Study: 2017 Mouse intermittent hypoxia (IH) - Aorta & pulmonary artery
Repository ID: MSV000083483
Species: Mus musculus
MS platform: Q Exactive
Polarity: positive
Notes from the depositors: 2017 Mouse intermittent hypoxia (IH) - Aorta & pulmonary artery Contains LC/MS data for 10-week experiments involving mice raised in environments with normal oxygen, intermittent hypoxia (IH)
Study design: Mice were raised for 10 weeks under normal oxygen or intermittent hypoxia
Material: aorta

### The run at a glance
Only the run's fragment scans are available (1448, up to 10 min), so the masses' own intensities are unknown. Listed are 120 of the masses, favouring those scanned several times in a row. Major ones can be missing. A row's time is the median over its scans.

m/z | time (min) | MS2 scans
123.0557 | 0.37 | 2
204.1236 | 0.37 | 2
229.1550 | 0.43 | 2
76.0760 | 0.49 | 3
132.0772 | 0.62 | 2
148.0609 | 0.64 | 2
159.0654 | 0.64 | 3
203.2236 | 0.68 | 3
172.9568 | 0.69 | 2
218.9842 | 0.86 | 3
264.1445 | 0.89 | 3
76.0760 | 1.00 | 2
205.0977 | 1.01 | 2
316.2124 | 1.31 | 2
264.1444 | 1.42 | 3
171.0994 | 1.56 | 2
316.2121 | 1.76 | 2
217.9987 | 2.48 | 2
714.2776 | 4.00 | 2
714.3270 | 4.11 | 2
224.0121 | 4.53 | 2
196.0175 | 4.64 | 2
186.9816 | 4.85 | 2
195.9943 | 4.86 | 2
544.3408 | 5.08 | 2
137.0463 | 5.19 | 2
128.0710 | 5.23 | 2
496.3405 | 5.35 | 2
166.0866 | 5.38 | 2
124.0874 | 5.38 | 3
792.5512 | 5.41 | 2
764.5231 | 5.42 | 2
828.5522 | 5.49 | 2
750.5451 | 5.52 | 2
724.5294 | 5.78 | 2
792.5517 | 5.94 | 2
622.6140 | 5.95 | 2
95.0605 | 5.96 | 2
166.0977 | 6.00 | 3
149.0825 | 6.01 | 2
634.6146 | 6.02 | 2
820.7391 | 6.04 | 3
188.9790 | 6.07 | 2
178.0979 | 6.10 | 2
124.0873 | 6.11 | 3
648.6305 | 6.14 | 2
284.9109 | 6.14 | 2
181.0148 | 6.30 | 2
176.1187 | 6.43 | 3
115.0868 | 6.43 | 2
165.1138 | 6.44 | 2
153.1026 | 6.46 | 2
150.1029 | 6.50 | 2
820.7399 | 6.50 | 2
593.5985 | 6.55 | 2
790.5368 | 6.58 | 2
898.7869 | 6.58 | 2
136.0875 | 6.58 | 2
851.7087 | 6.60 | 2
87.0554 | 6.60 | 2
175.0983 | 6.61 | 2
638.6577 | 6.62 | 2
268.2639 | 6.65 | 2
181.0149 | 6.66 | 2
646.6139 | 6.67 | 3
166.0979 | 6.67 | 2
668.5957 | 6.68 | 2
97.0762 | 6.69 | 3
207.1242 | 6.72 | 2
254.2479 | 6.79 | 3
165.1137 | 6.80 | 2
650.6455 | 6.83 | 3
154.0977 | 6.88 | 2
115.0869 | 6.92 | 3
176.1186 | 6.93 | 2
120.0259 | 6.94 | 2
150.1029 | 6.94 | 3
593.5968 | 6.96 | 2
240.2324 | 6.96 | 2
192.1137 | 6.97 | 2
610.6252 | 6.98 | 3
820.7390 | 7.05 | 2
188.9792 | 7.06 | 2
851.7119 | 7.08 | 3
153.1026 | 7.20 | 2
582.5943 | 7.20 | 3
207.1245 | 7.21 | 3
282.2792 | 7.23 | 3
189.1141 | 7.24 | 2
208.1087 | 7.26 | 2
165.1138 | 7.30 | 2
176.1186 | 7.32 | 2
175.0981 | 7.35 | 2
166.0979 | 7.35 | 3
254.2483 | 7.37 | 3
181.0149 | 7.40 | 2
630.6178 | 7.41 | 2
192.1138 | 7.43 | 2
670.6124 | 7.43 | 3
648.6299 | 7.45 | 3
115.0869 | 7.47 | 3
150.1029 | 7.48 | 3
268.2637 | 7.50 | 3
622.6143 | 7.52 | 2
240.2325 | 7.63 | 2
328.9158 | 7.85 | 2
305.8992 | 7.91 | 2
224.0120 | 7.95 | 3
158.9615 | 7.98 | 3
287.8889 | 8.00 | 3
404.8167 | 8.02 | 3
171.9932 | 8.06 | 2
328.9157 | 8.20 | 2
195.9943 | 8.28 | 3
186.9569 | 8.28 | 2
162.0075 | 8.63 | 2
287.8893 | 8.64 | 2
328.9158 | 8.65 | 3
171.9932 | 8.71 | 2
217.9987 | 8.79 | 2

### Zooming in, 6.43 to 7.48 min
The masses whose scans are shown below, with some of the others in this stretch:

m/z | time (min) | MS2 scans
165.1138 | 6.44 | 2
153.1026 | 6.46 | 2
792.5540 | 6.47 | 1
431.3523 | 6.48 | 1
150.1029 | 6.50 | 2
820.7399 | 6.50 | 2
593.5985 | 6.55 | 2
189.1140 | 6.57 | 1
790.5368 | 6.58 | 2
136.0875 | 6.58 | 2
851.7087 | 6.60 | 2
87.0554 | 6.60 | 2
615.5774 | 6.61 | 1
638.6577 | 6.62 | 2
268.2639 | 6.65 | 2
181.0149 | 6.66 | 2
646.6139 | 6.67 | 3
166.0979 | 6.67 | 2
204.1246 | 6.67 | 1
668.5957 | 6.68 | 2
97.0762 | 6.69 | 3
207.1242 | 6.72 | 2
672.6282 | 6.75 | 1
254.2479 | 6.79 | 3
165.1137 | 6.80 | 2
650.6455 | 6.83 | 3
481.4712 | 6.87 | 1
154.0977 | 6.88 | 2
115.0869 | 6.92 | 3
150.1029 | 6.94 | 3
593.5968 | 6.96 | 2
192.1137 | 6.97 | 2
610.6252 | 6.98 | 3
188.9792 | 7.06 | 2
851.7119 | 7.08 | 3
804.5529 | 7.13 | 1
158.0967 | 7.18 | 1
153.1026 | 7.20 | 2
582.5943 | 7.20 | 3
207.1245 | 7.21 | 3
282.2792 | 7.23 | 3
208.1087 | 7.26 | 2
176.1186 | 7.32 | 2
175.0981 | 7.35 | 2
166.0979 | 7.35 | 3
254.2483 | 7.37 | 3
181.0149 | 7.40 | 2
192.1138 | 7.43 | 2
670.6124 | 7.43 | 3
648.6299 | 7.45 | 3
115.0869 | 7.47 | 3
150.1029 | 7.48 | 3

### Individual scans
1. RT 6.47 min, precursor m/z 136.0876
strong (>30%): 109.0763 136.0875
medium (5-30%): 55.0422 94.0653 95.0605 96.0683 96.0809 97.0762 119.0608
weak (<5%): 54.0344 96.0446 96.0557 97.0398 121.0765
Ion formula C7H10N3+; adduct and structure open. Confidence 0.94.
Peaks: 136.0875 C7H10N3+ precursor | 119.0608 C7H7N2+ loss of NH3 | 109.0763 C6H9N2+ loss of HCN | 97.0762 C5H9N2+ loss of C2HN | 96.0809 C6H10N+ loss of CN2 | 96.0557 C4H6N3+ loss of C3H4 | 95.0605 C5H7N2+ loss of C2H3N | 94.0653 C6H8N+ loss of CH2N2 | 54.0344 C3H4N+ loss of C4H6N2

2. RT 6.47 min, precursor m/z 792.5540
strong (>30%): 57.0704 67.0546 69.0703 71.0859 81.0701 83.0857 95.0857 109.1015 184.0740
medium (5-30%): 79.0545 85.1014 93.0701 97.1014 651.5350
Ion formula C45H79NO8P+; adduct and structure open. Confidence 0.99. Class: Glycerophospholipids.
Peaks: 184.0740 C5H15NO4P+ | 109.1015 C8H13+ | 97.1014 C7H13+ | 95.0857 C7H11+ | 93.0701 C7H9+ | 85.1014 C6H13+ | 83.0857 C6H11+ | 81.0701 C6H9+ | 79.0545 C6H7+ | 71.0859 C5H11+ | 69.0703 C5H9+ | 67.0546 C5H7+ | 57.0704 C4H9+

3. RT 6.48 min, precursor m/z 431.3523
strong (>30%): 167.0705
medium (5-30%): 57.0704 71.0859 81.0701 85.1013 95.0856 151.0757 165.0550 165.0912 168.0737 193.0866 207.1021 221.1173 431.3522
Ion formula C28H47O3+; adduct and structure open. Confidence 0.99. Class: Prenol lipids.
Peaks: 431.3522 C28H47O3+ precursor | 221.1173 C13H17O3+ | 207.1021 C12H15O3+ | 193.0866 C11H13O3+ | 167.0705 C9H11O3+ | 165.0912 C10H13O2+ | 165.0550 C9H9O3+ | 151.0757 C9H11O2+ | 95.0856 C7H11+ | 85.1013 C6H13+ | 81.0701 C6H9+ | 71.0859 C5H11+ | 57.0704 C4H9+

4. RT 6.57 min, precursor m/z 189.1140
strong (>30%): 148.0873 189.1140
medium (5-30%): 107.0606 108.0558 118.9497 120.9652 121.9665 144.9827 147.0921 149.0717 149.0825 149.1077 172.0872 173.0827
Best ion formula, uncertain: C10H13N4+. This spectrum alone may not be enough to confirm it. Confidence 0.78.
Peaks: 189.1140 C10H13N4+ precursor | 173.0827 C9H9N4+ loss of CH4 | 172.0872 C10H10N3+ loss of NH3 | 149.1077 C9H13N2+ loss of CN2 | 149.0825 C7H9N4+ loss of C3H4 | 148.0873 C8H10N3+ loss of C2H3N | 147.0921 C9H11N2+ loss of CH2N2 | 108.0558 C5H6N3+ loss of C5H7N | 107.0606 C6H7N2+ loss of C4H6N2

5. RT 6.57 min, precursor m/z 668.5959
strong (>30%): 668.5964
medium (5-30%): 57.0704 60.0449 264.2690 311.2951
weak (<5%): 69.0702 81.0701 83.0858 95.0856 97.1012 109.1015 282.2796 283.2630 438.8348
Probably Cer 42:3;O2, C42H79NO3, as [M+Na]+. Another ion of the same compound would help confirm this. Confidence 0.88.
Peaks: 668.5964 C42H79NNaO3+ precursor | 311.2951 C20H39O2+ | 283.2630 C18H35O2+ | 282.2796 C18H36NO+ | 264.2690 C18H34N+ | 109.1015 C8H13+ | 97.1012 C7H13+ | 95.0856 C7H11+ | 83.0858 C6H11+ | 81.0701 C6H9+ | 69.0702 C5H9+ | 60.0449 C2H6NO+ | 57.0704 C4H9+

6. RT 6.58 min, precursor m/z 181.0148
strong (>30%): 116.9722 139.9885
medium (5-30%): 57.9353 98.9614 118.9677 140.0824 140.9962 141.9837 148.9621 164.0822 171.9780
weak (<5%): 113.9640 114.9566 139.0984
Reads as inorganic or metal-containing ion. Confidence 0.80.

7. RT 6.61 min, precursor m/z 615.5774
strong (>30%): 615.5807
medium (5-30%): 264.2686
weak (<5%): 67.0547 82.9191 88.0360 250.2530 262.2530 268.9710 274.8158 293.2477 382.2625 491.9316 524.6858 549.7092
Low-mass fragments fit 67.0547 C5H7+.

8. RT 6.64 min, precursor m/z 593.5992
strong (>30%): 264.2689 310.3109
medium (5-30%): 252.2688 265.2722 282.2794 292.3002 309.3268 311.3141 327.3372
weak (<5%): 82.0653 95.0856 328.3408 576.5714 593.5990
Ion C38H77N2O2+, likely [M+H]+ of C38H76N2O2; structure open. Confidence 0.95.
Peaks: 593.5990 C38H77N2O2+ precursor | 327.3372 C20H43N2O+ | 310.3109 C20H40NO+ | 309.3268 C20H41N2+ | 292.3002 C20H38N+ | 282.2794 C18H36NO+ | 264.2689 C18H34N+ | 252.2688 C17H34N+ | 82.0653 C5H8N+
Structure candidates for C38H76N2O2 [M+H]+, most likely first: CCCCCCCCCCCCCCCCCC(=O)NCCNC(=O)CCCCCCCCCCCCCCCCC, p=0.43 | N-(2-aminoethyl)-N-octadecanoyloctadecanamide, CCCCCCCCCCCCCCCCCC(=O)N(CCN)C(=O)CCCCCCCCCCCCCCCCC, p=0.12 | something else, p=0.45

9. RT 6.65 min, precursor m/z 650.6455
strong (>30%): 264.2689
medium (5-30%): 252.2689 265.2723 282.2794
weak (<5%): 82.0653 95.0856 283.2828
ceramide; Cer 18:1;O2/24:0; C42H83NO3; [M+H]+. Double-bond positions are not determined.
Peaks: 282.2794 C18H36NO+ | 264.2689 C18H34N+ | 252.2689 C17H34N+ | 82.0653 C5H8N+

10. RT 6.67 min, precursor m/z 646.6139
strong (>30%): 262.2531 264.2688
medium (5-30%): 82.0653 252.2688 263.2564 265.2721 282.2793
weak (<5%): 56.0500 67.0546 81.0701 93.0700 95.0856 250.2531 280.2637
Elutes with scan 5, and together they fit one molecule, C42H79NO3, as [M+Na]+ there and [M+H]+ here. ceramide; Cer 42:3;O2; C42H79NO3; [M+H]+. Only the total of carbons and double bonds is known.
Peaks: 282.2793 C18H36NO+ | 280.2637 C18H34NO+ | 264.2688 C18H34N+ | 262.2531 C18H32N+ | 252.2688 C17H34N+ | 250.2531 C17H32N+ | 82.0653 C5H8N+

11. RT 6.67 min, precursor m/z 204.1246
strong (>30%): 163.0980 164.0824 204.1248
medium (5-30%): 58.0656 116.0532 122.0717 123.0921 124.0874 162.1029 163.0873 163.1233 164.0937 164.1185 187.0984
Ion formula C10H14N5+; adduct and structure open. Confidence 1.00.
Peaks: 204.1248 C10H14N5+ precursor | 187.0984 C10H11N4+ loss of NH3 | 164.1185 C9H14N3+ loss of CN2 | 164.0937 C7H10N5+ loss of C3H4 | 163.0980 C8H11N4+ loss of C2H3N | 162.1029 C9H12N3+ loss of CH2N2 | 124.0874 C6H10N3+ loss of C4H4N2 | 123.0921 C7H11N2+ loss of C3H3N3 | 122.0717 C6H8N3+ loss of C4H6N2 | 58.0656 C3H8N+

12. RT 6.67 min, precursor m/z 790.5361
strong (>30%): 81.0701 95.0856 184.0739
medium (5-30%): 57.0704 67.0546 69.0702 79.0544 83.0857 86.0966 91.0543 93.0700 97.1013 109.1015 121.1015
Ion formula C45H77NO8P+; adduct and structure open. Confidence 1.00. Class: Glycerophospholipids.
Peaks: 184.0739 C5H15NO4P+ | 121.1015 C9H13+ | 109.1015 C8H13+ | 97.1013 C7H13+ | 95.0856 C7H11+ | 93.0700 C7H9+ | 91.0543 C7H7+ | 86.0966 C5H12N+ | 83.0857 C6H11+ | 81.0701 C6H9+ | 79.0544 C6H7+ | 69.0702 C5H9+ | 67.0546 C5H7+ | 57.0704 C4H9+

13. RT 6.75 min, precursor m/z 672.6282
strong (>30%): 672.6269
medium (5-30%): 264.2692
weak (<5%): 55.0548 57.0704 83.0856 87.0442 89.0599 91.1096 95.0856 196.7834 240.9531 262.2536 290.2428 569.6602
A weak lead: Cer 42:1;O2, C42H83NO3, [M+Na]+. Another ion of the same compound would help confirm this. Confidence 0.52.
Peaks: 672.6269 C42H83NNaO3+ precursor | 264.2692 C18H34N+ | 262.2536 C18H32N+ | 95.0856 C7H11+ | 87.0442 C4H7O2+ | 83.0856 C6H11+ | 57.0704 C4H9+ | 55.0548 C4H7+

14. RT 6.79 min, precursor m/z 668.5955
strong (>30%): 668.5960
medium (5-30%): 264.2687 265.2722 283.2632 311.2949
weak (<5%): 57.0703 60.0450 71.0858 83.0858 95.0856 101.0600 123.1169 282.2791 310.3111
[M+Na]+ of Cer 42:3;O2, C42H79NO3. Another ion of the same compound would help confirm this. Confidence 0.91.
Peaks: 668.5960 C42H79NNaO3+ precursor | 311.2949 C20H39O2+ | 310.3111 C20H40NO+ | 283.2632 C18H35O2+ | 282.2791 C18H36NO+ | 264.2687 C18H34N+ | 123.1169 C9H15+ | 101.0600 C5H9O2+ | 95.0856 C7H11+ | 83.0858 C6H11+ | 71.0858 C5H11+ | 60.0450 C2H6NO+ | 57.0703 C4H9+

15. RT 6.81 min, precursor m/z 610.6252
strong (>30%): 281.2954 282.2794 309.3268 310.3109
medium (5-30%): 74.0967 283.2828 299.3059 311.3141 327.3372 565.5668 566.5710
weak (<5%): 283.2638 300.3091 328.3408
Ion formula C38H80N3O2+; adduct and structure open. Another ion of the same compound would help confirm this. Confidence 0.94.
Peaks: 565.5668 C36H73N2O2+ loss of C2H7N | 327.3372 C20H43N2O+ | 310.3109 C20H40NO+ | 309.3268 C20H41N2+ | 299.3059 C18H39N2O+ | 282.2794 C18H36NO+ | 281.2954 C18H37N2+ | 74.0967 C4H12N+

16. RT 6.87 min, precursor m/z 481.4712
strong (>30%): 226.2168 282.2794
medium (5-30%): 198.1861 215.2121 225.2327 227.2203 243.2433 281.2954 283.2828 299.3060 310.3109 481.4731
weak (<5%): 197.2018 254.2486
Ion C30H61N2O2+, likely [M+H]+ of C30H60N2O2; structure open. Confidence 0.97.
Peaks: 481.4731 C30H61N2O2+ precursor | 310.3109 C20H40NO+ | 299.3060 C18H39N2O+ | 282.2794 C18H36NO+ | 281.2954 C18H37N2+ | 254.2486 C16H32NO+ | 243.2433 C14H31N2O+ | 226.2168 C14H28NO+ | 225.2327 C14H29N2+ | 215.2121 C12H27N2O+ | 198.1861 C12H24NO+ | 197.2018 C12H25N2+
Structure candidates for C30H60N2O2 [M+H]+, most likely first: CCCCCCCCCCCCCCCC(=O)NCCNC(=O)CCCCCCCCCCC (in silico), p=0.18 | something else, p=0.82

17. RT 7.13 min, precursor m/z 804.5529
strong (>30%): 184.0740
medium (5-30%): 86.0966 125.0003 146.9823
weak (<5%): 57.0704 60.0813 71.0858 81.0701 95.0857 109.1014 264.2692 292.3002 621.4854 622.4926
Best ion formula, uncertain: C44H80NNaO8P+. Confidence 0.88. Class: Glycerophospholipids.
Peaks: 146.9823 C2H5NaO4P+ | 95.0857 C7H11+ | 86.0966 C5H12N+ | 81.0701 C6H9+

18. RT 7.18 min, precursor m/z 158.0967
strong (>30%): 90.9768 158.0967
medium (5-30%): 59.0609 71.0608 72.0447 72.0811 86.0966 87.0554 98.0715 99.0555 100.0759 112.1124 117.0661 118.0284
No confident match or formula.

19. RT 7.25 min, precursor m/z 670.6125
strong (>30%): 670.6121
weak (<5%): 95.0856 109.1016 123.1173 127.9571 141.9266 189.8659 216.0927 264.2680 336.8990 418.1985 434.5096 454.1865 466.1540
Ion formula C42H81NNaO3+; adduct and structure open. Another ion of the same compound would help confirm this.

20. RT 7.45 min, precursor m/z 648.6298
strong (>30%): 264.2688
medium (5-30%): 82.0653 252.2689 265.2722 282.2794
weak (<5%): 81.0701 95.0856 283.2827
[M+H]+ of Cer 18:1;O2/24:1, C42H81NO3 (rule-based lipid annotation). Double-bond positions are not determined.
Peaks: 282.2794 C18H36NO+ | 264.2688 C18H34N+ | 252.2689 C17H34N+ | 82.0653 C5H8N+

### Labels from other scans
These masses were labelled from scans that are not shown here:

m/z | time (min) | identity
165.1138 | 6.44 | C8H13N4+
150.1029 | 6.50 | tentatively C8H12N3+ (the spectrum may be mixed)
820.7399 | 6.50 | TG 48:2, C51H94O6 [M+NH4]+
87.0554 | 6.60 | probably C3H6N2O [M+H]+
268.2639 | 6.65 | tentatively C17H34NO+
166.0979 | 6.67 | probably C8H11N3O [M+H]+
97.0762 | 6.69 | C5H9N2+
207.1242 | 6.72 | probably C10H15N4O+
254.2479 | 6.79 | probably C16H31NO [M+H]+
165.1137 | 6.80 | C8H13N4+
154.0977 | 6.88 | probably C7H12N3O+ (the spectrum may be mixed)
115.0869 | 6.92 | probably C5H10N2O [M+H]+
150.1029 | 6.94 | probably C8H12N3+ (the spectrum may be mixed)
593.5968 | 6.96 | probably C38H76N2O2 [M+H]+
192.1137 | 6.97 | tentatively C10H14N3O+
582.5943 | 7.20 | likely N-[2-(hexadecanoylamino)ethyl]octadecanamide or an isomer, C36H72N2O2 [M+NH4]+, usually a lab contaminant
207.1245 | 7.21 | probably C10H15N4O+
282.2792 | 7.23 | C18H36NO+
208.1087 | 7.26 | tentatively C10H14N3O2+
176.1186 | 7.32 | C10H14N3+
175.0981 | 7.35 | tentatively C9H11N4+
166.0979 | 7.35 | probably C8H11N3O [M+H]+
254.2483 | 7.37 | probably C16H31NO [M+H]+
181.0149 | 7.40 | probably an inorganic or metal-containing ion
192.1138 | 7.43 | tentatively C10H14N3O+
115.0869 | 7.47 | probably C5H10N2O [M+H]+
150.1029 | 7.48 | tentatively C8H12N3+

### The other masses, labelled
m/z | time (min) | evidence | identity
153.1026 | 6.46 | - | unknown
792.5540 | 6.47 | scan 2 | C45H79NO8P+
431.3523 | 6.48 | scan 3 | C28H47O3+
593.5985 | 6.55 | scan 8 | probably C38H76N2O2 [M+H]+
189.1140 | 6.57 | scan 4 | tentatively C10H13N4+
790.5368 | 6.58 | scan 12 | C45H77NO8P+
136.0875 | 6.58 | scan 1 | C7H10N3+
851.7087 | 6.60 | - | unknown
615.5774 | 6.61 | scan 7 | unknown
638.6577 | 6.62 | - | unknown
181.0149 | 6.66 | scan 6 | probably an inorganic or metal-containing ion
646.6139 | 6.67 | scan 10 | Cer 42:3;O2, C42H79NO3 [M+H]+
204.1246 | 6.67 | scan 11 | C10H14N5+
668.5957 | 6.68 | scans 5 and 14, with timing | probably [M+Na]+ of the molecule that gives 646.6139 (Cer 42:3;O2)
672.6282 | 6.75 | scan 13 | tentatively Cer 42:1;O2, C42H83NO3 [M+Na]+
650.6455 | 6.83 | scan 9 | Cer 18:1;O2/24:0, C42H83NO3 [M+H]+
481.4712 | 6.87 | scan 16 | probably C30H60N2O2 [M+H]+
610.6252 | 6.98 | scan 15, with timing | probably [M+NH4]+ of the molecule that gives 593.5968 (C38H76N2O2)
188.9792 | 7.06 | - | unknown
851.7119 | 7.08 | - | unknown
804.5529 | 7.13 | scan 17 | tentatively C44H80NNaO8P+
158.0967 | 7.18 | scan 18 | unknown
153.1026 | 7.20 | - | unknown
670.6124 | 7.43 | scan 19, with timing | probably [M+Na]+ of the molecule that gives 648.6299 (Cer 18:1;O2/24:1)
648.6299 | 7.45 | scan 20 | Cer 18:1;O2/24:1, C42H81NO3 [M+H]+

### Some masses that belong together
- At 6.67 min, 2 masses probably come from one molecule, Cer 42:3;O2 (C42H79NO3): 646.6139 [M+H]+ and 668.5957 [M+Na]+.
- At 6.96 min, 2 masses probably come from one molecule, C38H76N2O2: 593.5968 [M+H]+ and 610.6252 [M+NH4]+.
- At 7.45 min, 2 masses probably come from one molecule, Cer 18:1;O2/24:1 (C42H81NO3): 648.6299 [M+H]+ and 670.6124 [M+Na]+.